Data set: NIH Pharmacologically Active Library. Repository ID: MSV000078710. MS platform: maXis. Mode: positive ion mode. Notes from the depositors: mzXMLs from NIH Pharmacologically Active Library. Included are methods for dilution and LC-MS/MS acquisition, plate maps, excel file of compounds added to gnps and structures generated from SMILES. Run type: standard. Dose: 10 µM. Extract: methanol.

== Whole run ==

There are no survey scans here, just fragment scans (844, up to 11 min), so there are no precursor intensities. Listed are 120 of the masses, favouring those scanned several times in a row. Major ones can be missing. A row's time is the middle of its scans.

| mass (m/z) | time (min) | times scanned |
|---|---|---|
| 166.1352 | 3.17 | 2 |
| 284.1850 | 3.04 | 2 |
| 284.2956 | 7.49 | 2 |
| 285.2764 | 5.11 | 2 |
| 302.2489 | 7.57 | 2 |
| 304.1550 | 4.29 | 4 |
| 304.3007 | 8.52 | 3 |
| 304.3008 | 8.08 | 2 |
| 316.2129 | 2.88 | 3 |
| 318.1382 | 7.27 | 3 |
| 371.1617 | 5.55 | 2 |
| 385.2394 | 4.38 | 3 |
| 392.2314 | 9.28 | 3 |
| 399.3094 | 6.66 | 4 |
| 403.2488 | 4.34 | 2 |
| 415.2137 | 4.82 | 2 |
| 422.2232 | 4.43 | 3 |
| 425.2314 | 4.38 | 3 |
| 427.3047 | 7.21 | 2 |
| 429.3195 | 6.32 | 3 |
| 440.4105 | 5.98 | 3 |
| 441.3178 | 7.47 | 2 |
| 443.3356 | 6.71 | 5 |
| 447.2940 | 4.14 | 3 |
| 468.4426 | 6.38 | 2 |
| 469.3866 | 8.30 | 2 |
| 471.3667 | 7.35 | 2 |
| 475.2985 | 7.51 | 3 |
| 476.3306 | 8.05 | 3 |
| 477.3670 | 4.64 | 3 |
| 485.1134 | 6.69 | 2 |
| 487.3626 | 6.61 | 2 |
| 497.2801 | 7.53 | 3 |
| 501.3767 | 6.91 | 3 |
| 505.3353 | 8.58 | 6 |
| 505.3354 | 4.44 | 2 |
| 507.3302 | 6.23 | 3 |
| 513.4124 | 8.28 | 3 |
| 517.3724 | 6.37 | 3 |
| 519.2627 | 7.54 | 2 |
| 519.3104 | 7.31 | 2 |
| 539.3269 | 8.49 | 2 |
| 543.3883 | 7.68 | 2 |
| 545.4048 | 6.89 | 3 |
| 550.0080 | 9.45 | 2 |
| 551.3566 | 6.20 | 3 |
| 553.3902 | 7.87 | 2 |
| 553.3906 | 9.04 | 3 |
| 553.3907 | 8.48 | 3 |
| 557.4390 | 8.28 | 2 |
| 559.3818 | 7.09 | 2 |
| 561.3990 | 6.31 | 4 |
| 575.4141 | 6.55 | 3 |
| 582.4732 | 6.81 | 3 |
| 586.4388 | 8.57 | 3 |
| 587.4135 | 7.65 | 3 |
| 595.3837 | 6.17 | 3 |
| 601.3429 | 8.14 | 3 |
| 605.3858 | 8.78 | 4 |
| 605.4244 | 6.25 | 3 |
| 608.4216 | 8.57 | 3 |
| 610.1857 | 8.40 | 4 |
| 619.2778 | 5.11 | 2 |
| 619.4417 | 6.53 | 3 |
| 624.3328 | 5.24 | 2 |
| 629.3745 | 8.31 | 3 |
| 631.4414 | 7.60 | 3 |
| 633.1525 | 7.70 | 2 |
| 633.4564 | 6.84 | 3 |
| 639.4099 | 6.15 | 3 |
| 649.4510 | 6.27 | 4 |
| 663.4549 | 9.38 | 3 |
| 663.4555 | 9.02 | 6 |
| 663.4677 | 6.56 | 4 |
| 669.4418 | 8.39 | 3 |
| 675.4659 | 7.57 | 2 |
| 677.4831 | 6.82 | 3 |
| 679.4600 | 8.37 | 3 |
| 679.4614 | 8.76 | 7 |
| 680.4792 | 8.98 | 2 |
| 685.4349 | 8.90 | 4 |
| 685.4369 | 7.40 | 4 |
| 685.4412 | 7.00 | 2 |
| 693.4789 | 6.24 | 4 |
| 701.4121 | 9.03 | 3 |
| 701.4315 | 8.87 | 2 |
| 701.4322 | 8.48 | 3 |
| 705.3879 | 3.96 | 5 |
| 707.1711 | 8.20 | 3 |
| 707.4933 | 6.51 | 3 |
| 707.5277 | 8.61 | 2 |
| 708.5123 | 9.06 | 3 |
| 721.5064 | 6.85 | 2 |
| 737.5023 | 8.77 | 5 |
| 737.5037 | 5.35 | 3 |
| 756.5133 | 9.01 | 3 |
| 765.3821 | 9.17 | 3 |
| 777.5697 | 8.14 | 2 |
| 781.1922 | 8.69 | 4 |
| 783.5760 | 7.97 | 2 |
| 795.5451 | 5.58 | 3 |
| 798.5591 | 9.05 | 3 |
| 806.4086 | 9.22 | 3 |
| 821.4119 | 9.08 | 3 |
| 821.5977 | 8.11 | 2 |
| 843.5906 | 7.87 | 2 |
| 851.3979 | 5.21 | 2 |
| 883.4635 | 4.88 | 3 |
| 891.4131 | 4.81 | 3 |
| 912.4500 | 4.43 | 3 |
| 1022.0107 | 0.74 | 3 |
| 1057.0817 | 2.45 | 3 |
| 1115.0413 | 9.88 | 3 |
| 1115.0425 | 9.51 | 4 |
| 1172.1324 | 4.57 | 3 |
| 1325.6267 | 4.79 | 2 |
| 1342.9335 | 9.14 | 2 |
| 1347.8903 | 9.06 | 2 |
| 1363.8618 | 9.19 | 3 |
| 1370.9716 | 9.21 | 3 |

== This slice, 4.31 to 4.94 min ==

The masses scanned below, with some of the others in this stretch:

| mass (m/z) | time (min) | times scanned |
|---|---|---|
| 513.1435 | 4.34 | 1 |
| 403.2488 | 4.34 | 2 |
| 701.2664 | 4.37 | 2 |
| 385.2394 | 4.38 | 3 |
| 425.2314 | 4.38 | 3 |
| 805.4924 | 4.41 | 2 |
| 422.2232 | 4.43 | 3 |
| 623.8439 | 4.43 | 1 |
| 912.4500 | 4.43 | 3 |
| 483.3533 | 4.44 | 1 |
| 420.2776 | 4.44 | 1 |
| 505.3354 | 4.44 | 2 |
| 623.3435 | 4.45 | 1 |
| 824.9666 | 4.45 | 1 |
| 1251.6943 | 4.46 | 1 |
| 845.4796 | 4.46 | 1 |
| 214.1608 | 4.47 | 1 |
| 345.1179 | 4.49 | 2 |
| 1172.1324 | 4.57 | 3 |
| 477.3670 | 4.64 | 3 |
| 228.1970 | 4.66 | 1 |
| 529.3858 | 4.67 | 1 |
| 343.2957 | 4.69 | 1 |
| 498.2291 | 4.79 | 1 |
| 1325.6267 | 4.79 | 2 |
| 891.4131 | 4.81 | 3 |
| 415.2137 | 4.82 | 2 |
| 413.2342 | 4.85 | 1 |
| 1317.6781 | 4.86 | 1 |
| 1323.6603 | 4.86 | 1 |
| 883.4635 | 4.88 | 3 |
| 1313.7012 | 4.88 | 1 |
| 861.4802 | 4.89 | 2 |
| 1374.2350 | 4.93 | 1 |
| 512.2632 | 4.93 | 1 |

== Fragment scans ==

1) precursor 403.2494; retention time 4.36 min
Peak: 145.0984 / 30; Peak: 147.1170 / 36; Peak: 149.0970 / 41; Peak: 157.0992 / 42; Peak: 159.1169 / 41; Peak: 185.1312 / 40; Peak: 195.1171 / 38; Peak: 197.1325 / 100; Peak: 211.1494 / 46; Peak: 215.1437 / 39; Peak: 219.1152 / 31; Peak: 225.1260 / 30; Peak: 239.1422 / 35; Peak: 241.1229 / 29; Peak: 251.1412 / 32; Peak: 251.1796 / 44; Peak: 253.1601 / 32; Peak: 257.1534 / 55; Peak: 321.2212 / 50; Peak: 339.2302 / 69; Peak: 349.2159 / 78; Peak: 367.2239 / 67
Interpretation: [M+H]+ of C24H34O5; best candidate, uncertain: Dehydrocholic acid, CC(CCC(=O)O)C1CCC2C3C(=O)CC4CC(=O)CCC4(C)C3CC(=O)C12C. Confidence 0.63. Class: Steroids and steroid derivatives.
Assigned peaks: m/z 147.1170 C11H15+ | m/z 149.0970 C10H13O+ | m/z 157.0992 C12H13+ | m/z 159.1169 C12H15+ | m/z 185.1312 C14H17+ | m/z 195.1171 C15H15+ | m/z 197.1325 C15H17+ | m/z 211.1494 C16H19+ | m/z 215.1437 C15H19O+ | m/z 219.1152 C17H15+ | m/z 225.1260 C16H17O+ | m/z 239.1422 C17H19O+ | m/z 241.1229 C16H17O2+ | m/z 251.1796 C19H23+ | m/z 253.1601 C18H21O+ | m/z 257.1534 C17H21O2+ | m/z 321.2212 C23H29O+ | m/z 339.2302 C23H31O2+ | m/z 349.2159 C24H29O2+ | m/z 367.2239 C24H31O3+
Structure candidates for C24H34O5 [M+H]+, most likely first: 63% Dehydrocholic acid, CC(CCC(=O)O)C1CCC2C3C(=O)CC4CC(=O)CCC4(C)C3CC(=O)C12C | 8% CC(CCC(=O)O)C1CCC2C3CC(=O)C4CC(=O)CCC4(C)C3CC(=O)C12C | 3% 3,12,15-Trioxo-5beta-cholan-24-oic Acid, CC(CCC(=O)O)C1CC(=O)C2C3CCC4CC(=O)CCC4(C)C3CC(=O)C12C | 26% none of these

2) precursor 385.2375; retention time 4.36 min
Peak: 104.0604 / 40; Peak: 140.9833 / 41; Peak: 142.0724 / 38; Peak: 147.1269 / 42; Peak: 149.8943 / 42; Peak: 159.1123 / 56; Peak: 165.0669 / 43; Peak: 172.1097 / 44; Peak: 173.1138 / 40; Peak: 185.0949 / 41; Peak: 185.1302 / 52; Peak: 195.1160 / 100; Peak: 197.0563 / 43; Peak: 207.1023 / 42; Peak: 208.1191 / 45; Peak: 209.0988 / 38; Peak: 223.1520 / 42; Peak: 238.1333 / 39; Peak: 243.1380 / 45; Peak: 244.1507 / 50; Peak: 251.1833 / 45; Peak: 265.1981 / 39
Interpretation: Tentative composition C24H33O4+. This scan alone may not settle the call. Much of the strong signal is not assigned to this ion.

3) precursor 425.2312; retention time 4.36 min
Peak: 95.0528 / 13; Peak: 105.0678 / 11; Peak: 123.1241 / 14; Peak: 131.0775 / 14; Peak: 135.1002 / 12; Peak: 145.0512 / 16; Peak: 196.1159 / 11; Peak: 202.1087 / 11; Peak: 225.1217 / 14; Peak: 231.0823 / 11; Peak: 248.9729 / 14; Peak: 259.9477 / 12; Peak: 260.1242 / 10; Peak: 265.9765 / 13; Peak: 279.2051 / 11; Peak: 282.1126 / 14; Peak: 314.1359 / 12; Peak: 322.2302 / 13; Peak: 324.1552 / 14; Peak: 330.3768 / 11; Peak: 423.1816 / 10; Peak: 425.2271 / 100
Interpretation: Elutes with scan 1, and together they fit one molecule, C24H34O5, as [M+H]+ there and [M+Na]+ here. The ion is then C24H34NaO5+.

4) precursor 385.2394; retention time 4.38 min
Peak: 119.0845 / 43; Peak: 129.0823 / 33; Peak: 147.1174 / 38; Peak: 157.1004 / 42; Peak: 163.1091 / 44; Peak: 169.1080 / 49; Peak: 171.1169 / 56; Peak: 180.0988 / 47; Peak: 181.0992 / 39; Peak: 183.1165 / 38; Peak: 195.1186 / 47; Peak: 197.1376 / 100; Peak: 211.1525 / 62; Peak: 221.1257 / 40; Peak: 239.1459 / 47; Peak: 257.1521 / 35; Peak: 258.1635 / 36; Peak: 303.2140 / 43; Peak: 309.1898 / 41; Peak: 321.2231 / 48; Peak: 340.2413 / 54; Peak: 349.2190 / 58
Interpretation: Tentative composition C24H33O4+. This scan alone may not settle the call. Much of the strong signal is not assigned to this ion.

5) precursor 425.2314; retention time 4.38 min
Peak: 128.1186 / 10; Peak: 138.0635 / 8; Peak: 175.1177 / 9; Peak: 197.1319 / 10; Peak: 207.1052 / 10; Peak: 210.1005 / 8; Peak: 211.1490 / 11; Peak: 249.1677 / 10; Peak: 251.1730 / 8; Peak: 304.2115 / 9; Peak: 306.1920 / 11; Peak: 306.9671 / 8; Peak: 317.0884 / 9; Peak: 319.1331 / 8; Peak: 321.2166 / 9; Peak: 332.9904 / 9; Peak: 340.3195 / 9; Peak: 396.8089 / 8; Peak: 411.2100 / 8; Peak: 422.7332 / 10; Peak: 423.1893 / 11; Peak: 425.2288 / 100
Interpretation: Elutes with scan 1, and together they fit one molecule, C24H34O5, as [M+H]+ there and [M+Na]+ here. So this ion is probably C24H34NaO5+.

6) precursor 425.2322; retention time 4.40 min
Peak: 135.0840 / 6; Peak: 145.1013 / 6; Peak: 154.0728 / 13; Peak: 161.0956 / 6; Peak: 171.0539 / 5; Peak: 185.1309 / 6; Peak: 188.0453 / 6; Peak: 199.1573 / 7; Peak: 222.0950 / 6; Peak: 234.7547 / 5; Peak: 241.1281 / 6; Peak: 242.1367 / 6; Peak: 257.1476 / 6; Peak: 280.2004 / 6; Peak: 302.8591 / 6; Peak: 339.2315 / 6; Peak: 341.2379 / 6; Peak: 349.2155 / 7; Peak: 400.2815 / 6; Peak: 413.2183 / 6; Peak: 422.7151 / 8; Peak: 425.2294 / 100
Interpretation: Comes out with scan 1, and together they fit one molecule, C24H34O5, as [M+H]+ there and [M+Na]+ here. So this ion is probably C24H34NaO5+.

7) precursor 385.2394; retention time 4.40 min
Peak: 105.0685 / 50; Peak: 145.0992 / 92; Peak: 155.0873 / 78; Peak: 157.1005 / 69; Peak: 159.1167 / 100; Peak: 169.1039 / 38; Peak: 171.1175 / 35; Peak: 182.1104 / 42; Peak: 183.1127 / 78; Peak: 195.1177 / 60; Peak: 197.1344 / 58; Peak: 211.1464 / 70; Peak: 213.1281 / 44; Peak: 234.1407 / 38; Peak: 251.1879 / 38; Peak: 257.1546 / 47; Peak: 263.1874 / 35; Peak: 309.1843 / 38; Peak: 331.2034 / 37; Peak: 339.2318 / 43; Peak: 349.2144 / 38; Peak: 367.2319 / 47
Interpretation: Tentative composition C24H33O4+. Confidence 0.83.
Assigned peaks: m/z 105.0685 C8H9+ | m/z 145.0992 C11H13+ | m/z 157.1005 C12H13+ | m/z 159.1167 C12H15+ | m/z 171.1175 C13H15+ | m/z 195.1177 C15H15+ | m/z 211.1464 C16H19+ | m/z 213.1281 C15H17O+ | m/z 257.1546 C17H21O2+ | m/z 309.1843 C21H25O2+ | m/z 331.2034 C24H27O+ | m/z 339.2318 C23H31O2+ | m/z 349.2144 C24H29O2+

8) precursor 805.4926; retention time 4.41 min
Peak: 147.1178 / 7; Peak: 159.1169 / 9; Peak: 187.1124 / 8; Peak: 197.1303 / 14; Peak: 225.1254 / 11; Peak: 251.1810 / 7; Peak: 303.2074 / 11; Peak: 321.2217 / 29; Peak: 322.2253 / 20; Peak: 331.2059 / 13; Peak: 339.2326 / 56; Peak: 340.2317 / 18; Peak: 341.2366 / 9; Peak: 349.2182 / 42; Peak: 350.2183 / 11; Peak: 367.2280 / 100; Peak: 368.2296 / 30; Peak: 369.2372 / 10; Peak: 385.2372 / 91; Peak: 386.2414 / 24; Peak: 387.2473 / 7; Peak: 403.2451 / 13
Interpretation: Tentative composition C48H69O10+. This ion alone may not settle the call. Confidence 0.78.
Assigned peaks: m/z 147.1178 C11H15+ | m/z 159.1169 C12H15+ | m/z 187.1124 C13H15O+ | m/z 197.1303 C15H17+ | m/z 225.1254 C16H17O+ | m/z 251.1810 C19H23+ | m/z 303.2074 C23H27+ | m/z 321.2217 C23H29O+ | m/z 331.2059 C24H27O+ | m/z 339.2326 C23H31O2+ | m/z 369.2372 C24H33O3+ | m/z 385.2372 C24H33O4+

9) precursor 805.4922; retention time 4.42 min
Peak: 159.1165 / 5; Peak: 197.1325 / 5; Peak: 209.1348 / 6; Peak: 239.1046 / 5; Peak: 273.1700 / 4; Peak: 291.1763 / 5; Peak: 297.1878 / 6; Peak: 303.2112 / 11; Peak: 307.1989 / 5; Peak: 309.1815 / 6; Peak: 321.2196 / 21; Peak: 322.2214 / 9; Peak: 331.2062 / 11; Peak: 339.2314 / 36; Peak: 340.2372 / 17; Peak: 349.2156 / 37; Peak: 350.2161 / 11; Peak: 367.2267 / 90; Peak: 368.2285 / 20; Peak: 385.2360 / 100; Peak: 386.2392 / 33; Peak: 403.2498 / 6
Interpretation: Tentative composition C48H69O10+. This ion alone may not settle the call. Confidence 0.80.
Assigned peaks: m/z 159.1165 C12H15+ | m/z 197.1325 C15H17+ | m/z 239.1046 C16H15O2+ | m/z 273.1700 C14H25O5+ | m/z 297.1878 C13H29O7+ | m/z 303.2112 C23H27+ | m/z 309.1815 C21H25O2+ | m/z 321.2196 C23H29O+ | m/z 331.2062 C24H27O+ | m/z 339.2314 C23H31O2+ | m/z 349.2156 C24H29O2+ | m/z 367.2267 C24H31O3+ | m/z 385.2360 C24H33O4+ | m/z 403.2498 C24H35O5+

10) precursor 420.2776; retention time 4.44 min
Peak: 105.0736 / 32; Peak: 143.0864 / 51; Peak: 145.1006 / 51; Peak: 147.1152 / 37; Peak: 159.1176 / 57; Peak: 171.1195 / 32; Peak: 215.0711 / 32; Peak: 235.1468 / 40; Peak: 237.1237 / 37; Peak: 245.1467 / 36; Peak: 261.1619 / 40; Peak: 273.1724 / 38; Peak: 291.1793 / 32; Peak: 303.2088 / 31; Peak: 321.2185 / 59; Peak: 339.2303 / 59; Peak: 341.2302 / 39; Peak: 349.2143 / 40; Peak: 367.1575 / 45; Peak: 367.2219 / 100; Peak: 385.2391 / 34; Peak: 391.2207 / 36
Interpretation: Tentative composition C24H38NO5+. Confidence 0.58.
Assigned peaks: m/z 143.0864 C11H11+ | m/z 145.1006 C11H13+ | m/z 147.1152 C11H15+ | m/z 159.1176 C12H15+ | m/z 215.0711 C13H11O3+ | m/z 303.2088 C23H27+ | m/z 321.2185 C23H29O+ | m/z 339.2303 C23H31O2+ | m/z 341.2302 C19H33O5+ | m/z 349.2143 C24H29O2+ | m/z 367.2219 C24H31O3+ | m/z 385.2391 C24H33O4+

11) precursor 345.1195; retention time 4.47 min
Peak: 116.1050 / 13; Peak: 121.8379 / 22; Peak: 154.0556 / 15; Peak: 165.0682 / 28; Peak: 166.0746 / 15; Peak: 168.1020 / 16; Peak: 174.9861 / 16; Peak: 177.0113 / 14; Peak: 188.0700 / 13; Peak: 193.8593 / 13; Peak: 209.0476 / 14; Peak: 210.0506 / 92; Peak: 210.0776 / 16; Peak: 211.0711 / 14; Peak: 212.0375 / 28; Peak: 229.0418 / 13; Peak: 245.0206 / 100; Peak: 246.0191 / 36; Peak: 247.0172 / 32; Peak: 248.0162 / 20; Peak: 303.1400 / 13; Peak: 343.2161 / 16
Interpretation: [M+H]+ of C19H21ClN2S; best candidate, uncertain: Clorotepine, CN1CCN(C2Cc3ccccc3Sc3ccc(Cl)cc32)CC1. Much of the strong signal is not assigned to this ion.

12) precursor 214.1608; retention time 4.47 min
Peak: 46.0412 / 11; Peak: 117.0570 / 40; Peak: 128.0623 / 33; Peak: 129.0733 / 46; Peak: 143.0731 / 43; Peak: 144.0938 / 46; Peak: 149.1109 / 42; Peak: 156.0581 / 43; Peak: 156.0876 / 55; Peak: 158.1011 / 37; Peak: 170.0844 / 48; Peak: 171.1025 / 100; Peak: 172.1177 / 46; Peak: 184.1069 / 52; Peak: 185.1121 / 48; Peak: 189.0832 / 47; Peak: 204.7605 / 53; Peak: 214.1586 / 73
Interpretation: Tentative composition C15H20N+. This scan alone may not settle the call. Much of the strong signal is not assigned to this ion.

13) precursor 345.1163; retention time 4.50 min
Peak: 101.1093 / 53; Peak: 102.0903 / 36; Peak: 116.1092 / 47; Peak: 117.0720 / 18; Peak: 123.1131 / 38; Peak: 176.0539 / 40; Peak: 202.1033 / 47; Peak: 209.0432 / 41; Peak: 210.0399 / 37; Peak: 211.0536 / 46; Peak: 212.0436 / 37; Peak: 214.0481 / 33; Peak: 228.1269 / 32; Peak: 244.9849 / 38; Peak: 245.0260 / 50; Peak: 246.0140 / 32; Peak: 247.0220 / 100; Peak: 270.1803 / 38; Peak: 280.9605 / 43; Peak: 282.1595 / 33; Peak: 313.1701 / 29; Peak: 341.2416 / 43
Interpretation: Tentative composition C19H22ClN2S+. This scan alone may not settle the call. Much of the strong signal is not assigned to this ion.

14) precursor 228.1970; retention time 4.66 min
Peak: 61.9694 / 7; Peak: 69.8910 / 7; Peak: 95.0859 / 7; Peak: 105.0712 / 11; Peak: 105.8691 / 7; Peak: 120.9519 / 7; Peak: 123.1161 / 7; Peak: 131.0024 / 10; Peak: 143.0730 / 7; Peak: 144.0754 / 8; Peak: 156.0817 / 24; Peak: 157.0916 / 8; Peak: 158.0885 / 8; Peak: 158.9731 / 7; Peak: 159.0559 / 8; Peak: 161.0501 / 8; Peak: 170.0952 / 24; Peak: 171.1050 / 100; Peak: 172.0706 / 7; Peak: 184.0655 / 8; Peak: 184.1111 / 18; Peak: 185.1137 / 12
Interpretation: Tentative composition C13H26NO2+. This scan alone may not settle the call. Much of the strong signal is not assigned to this ion.

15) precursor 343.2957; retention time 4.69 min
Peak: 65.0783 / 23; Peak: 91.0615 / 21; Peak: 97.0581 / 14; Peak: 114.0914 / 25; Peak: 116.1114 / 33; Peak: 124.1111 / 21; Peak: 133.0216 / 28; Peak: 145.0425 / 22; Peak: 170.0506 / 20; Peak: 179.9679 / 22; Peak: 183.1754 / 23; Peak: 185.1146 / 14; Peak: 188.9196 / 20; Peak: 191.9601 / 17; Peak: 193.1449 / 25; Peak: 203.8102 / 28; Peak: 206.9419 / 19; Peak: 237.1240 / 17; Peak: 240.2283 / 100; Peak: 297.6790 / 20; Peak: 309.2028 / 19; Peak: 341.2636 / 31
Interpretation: Tentative composition C19H39N2O3+. Much of the strong signal is not assigned to this ion.

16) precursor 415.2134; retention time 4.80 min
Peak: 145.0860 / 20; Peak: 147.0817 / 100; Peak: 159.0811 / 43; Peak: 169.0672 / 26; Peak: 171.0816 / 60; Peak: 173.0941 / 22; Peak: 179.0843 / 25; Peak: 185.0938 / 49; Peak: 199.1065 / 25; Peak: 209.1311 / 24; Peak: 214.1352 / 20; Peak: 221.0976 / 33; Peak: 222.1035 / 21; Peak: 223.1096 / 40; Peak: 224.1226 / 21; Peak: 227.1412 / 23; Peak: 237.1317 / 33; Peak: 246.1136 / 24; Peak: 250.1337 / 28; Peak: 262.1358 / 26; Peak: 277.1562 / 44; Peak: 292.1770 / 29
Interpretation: Tentative composition C24H31O6+. Confidence 0.57.
Assigned peaks: m/z 145.0860 C7H13O3+ | m/z 147.0817 C10H11O+ | m/z 159.0811 C11H11O+ | m/z 171.0816 C12H11O+ | m/z 173.0941 C12H13O+ | m/z 179.0843 C14H11+ | m/z 185.0938 C13H13O+ | m/z 209.1311 C16H17+ | m/z 221.0976 C16H13O+ | m/z 223.1096 C16H15O+ | m/z 227.1412 C16H19O+ | m/z 237.1317 C10H21O6+ | m/z 277.1562 C20H21O+
Structure candidates, most likely first: 14% CCOC(=O)OC1(C(=O)CO)CCC2C3CCC4=CC(=O)C=CC4(C)C3C(O)CC21C as [M+H-H2O]+ | 11% CC1(C)OC2CC3C4CCC5=CC(=O)C=CC5(C)C4C(O)CC3(C)C2(C(=O)C=O)O1 as [M+H]+ | 6% CCOC(=O)OCC(=O)C1(O)CCC2C3CCC4=CC(=O)C=CC4(C)C3C(O)CC21C as [M+H-H2O]+ | 5% CC1(C)OC2C=C3C4CCC5=CC(=O)C=CC5(C)C4C(O)CC3(C)C2(C(=O)CO)O1 as [M+H]+ | 4% CC(=O)OC1(C(=O)C(C)=O)CCC2C3CCC4=CC(=O)C=CC4(C)C3C(O)CC21C as [M+H]+ | 60% none of these

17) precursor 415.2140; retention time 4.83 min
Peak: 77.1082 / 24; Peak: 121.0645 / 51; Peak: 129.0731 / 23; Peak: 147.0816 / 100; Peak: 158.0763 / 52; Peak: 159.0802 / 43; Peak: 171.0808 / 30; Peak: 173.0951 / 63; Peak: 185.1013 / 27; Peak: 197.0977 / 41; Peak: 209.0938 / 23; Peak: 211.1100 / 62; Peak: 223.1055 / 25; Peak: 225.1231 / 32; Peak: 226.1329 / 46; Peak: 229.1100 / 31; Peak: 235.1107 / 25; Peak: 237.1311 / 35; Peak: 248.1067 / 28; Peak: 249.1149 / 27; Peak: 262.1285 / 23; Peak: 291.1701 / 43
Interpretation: Likely formula C24H30O6 ([M+H]+, ion C24H31O6+). Confidence 0.82.
Assigned peaks: m/z 121.0645 C8H9O+ | m/z 147.0816 C10H11O+ | m/z 159.0802 C11H11O+ | m/z 171.0808 C12H11O+ | m/z 173.0951 C12H13O+ | m/z 197.0977 C14H13O+ | m/z 209.0938 C15H13O+ | m/z 211.1100 C15H15O+ | m/z 235.1107 C17H15O+ | m/z 237.1311 C10H21O6+ | m/z 291.1701 C21H23O+
Structure candidates for C24H30O6 [M+H]+, most likely first: 19% CC1(C)OC2CC3C4CCC5=CC(=O)C=CC5(C)C4C(O)CC3(C)C2(C(=O)C=O)O1 | 10% CC1(C)OC2CC3C4CCC5=CC(=O)C=CC5(C)C45OC5CC3(C)C2(C(=O)CO)O1 | 7% CC1(C)OC2C=C3C4CCC5=CC(=O)C=CC5(C)C4C(O)CC3(C)C2(C(=O)CO)O1 | 5% CC(=O)OC1(C(=O)C(C)=O)CCC2C3CCC4=CC(=O)C=CC4(C)C3C(O)CC21C | 59% none of these

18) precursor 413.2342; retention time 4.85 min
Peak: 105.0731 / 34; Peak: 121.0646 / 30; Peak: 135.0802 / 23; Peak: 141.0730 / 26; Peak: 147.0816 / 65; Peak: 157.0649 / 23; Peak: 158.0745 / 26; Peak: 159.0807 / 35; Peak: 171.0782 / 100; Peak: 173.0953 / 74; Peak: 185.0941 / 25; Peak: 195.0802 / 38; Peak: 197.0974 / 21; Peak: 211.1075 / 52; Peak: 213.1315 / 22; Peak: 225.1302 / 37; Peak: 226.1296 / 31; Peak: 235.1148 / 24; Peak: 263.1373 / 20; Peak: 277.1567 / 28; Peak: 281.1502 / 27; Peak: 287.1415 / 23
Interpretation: Likely formula C25H32O5 ([M+H]+, ion C25H33O5+).

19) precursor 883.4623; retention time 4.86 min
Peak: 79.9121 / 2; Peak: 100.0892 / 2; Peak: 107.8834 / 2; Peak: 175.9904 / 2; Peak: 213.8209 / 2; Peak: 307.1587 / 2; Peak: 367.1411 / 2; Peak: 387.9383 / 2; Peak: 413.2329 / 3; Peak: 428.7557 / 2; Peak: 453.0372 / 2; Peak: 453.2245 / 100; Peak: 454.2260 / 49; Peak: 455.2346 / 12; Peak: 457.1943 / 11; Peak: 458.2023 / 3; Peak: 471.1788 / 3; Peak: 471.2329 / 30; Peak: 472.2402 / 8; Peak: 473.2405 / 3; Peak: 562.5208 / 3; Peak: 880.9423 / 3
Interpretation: Composition C50H68NaO12+; not identified further. This ion alone may not settle the call. Confidence 0.95.

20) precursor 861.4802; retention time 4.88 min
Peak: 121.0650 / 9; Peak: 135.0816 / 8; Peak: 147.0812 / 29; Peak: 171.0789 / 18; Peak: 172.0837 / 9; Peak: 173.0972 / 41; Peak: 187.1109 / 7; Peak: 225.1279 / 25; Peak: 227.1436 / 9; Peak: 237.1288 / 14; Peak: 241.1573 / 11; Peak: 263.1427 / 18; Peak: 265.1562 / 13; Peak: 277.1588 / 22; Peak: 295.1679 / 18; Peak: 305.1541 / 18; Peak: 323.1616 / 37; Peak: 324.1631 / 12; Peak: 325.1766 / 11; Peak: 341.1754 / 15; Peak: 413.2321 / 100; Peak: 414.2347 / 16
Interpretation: Composition C50H69O12+; not identified further. Confidence 0.97.
Assigned peaks: m/z 121.0650 C8H9O+ | m/z 135.0816 C9H11O+ | m/z 147.0812 C10H11O+ | m/z 171.0789 C12H11O+ | m/z 173.0972 C12H13O+ | m/z 187.1109 C13H15O+ | m/z 225.1279 C16H17O+ | m/z 227.1436 C16H19O+ | m/z 237.1288 C17H17O+ | m/z 241.1573 C17H21O+ | m/z 263.1427 C19H19O+ | m/z 265.1562 C19H21O+ | m/z 277.1588 C20H21O+ | m/z 295.1679 C20H23O2+ | m/z 305.1541 C21H21O2+ | m/z 323.1616 C21H23O3+ | m/z 325.1766 C21H25O3+ | m/z 341.1754 C21H25O4+

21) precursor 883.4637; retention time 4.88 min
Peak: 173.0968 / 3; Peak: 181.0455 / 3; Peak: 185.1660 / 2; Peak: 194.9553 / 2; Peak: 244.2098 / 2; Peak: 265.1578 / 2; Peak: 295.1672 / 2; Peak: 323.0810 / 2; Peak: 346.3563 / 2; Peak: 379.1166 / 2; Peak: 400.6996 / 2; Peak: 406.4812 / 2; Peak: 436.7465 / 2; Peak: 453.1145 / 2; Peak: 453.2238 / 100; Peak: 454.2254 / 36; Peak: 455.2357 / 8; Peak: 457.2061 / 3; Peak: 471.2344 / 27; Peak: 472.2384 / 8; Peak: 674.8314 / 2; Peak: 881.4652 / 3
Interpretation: Composition C50H68NaO12+; not identified further. This ion alone may not settle the call. Confidence 0.95.

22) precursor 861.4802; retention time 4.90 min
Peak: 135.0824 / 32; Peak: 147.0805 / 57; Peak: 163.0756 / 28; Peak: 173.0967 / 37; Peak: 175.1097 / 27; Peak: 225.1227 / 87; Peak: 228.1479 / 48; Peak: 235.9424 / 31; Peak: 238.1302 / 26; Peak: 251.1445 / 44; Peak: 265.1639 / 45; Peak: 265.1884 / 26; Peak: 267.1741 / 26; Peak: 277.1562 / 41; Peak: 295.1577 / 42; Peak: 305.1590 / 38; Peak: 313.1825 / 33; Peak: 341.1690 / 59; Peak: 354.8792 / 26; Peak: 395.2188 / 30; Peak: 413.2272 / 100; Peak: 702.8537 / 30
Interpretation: Likely formula C50H68O12 ([M+H]+, ion C50H69O12+). This scan alone may not settle the call. Confidence 0.73.
Assigned peaks: m/z 147.0805 C10H11O+ | m/z 163.0756 C10H11O2+ | m/z 173.0967 C12H13O+ | m/z 175.1097 C12H15O+ | m/z 251.1445 C18H19O+ | m/z 265.1639 C12H25O6+ | m/z 267.1741 C19H23O+ | m/z 277.1562 C20H21O+ | m/z 305.1590 C14H25O7+ | m/z 395.2188 C25H31O4+

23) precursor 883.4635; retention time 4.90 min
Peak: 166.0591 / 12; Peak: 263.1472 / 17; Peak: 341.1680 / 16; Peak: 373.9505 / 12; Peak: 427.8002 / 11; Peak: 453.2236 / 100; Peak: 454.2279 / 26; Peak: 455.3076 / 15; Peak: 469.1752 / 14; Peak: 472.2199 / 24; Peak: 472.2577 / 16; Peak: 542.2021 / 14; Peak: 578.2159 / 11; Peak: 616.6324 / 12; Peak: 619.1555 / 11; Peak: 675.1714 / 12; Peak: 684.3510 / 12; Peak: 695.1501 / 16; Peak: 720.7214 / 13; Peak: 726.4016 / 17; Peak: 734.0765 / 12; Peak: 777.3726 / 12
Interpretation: Appears at about the same time as scan 22, and the two masses fit one molecule, C50H68O12, as [M+H]+ there and [M+Na]+ here. So this ion is probably C50H68NaO12+.
Assigned peaks: m/z 263.1472 C12H23O6+ | m/z 341.1680 C19H26NaO4+ | m/z 455.3076 C27H44NaO4+ | m/z 777.3726 C42H58NaO12+

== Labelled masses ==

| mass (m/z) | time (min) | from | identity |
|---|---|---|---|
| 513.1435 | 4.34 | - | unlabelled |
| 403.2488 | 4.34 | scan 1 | tentatively Dehydrocholic acid, C24H34O5 [M+H]+ |
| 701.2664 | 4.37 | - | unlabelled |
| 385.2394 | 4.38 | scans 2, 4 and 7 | tentatively C24H33O4+ (the spectrum may be mixed) |
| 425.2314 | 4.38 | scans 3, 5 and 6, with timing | probably [M+Na]+ of the molecule that gives 403.2488 (tentatively Dehydrocholic acid) |
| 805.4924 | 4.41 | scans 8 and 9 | tentatively C48H69O10+ |
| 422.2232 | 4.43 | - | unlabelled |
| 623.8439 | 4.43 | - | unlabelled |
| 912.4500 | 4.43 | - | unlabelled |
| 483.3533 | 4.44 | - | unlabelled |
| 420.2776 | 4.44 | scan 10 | tentatively C24H38NO5+ |
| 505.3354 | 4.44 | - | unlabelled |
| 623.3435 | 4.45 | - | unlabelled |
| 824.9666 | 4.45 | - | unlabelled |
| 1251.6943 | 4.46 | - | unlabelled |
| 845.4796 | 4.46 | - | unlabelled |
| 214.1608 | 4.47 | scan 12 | tentatively C15H20N+ (the spectrum may be mixed) |
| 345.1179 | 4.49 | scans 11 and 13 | tentatively Clorotepine, C19H21ClN2S [M+H]+ (the spectrum may be mixed) |
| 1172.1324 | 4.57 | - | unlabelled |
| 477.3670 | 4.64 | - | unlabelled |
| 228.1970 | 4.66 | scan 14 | tentatively C13H26NO2+ (the spectrum may be mixed) |
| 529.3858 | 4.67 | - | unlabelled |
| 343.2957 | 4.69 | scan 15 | tentatively C19H39N2O3+ (the spectrum may be mixed) |
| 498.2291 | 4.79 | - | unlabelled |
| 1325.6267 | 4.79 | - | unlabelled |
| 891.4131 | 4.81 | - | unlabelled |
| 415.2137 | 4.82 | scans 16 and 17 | probably C24H30O6 [M+H]+ |
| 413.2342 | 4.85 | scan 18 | probably C25H32O5 [M+H]+ |
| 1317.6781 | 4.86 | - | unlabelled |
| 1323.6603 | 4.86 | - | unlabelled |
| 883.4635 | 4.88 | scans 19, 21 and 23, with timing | probably [M+Na]+ of the molecule that gives 861.4802 (C50H68O12) |
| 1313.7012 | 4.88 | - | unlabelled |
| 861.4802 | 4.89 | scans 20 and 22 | probably C50H68O12 [M+H]+ |
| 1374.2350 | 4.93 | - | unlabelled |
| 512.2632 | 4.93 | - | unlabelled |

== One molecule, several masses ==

- At 4.34 min, 2 masses probably come from one molecule, tentatively Dehydrocholic acid (C24H34O5): 403.2488 [M+H]+ and 425.2314 [M+Na]+.
- At 4.89 min, 2 masses probably come from one molecule, C50H68O12: 861.4802 [M+H]+ and 883.4635 [M+Na]+.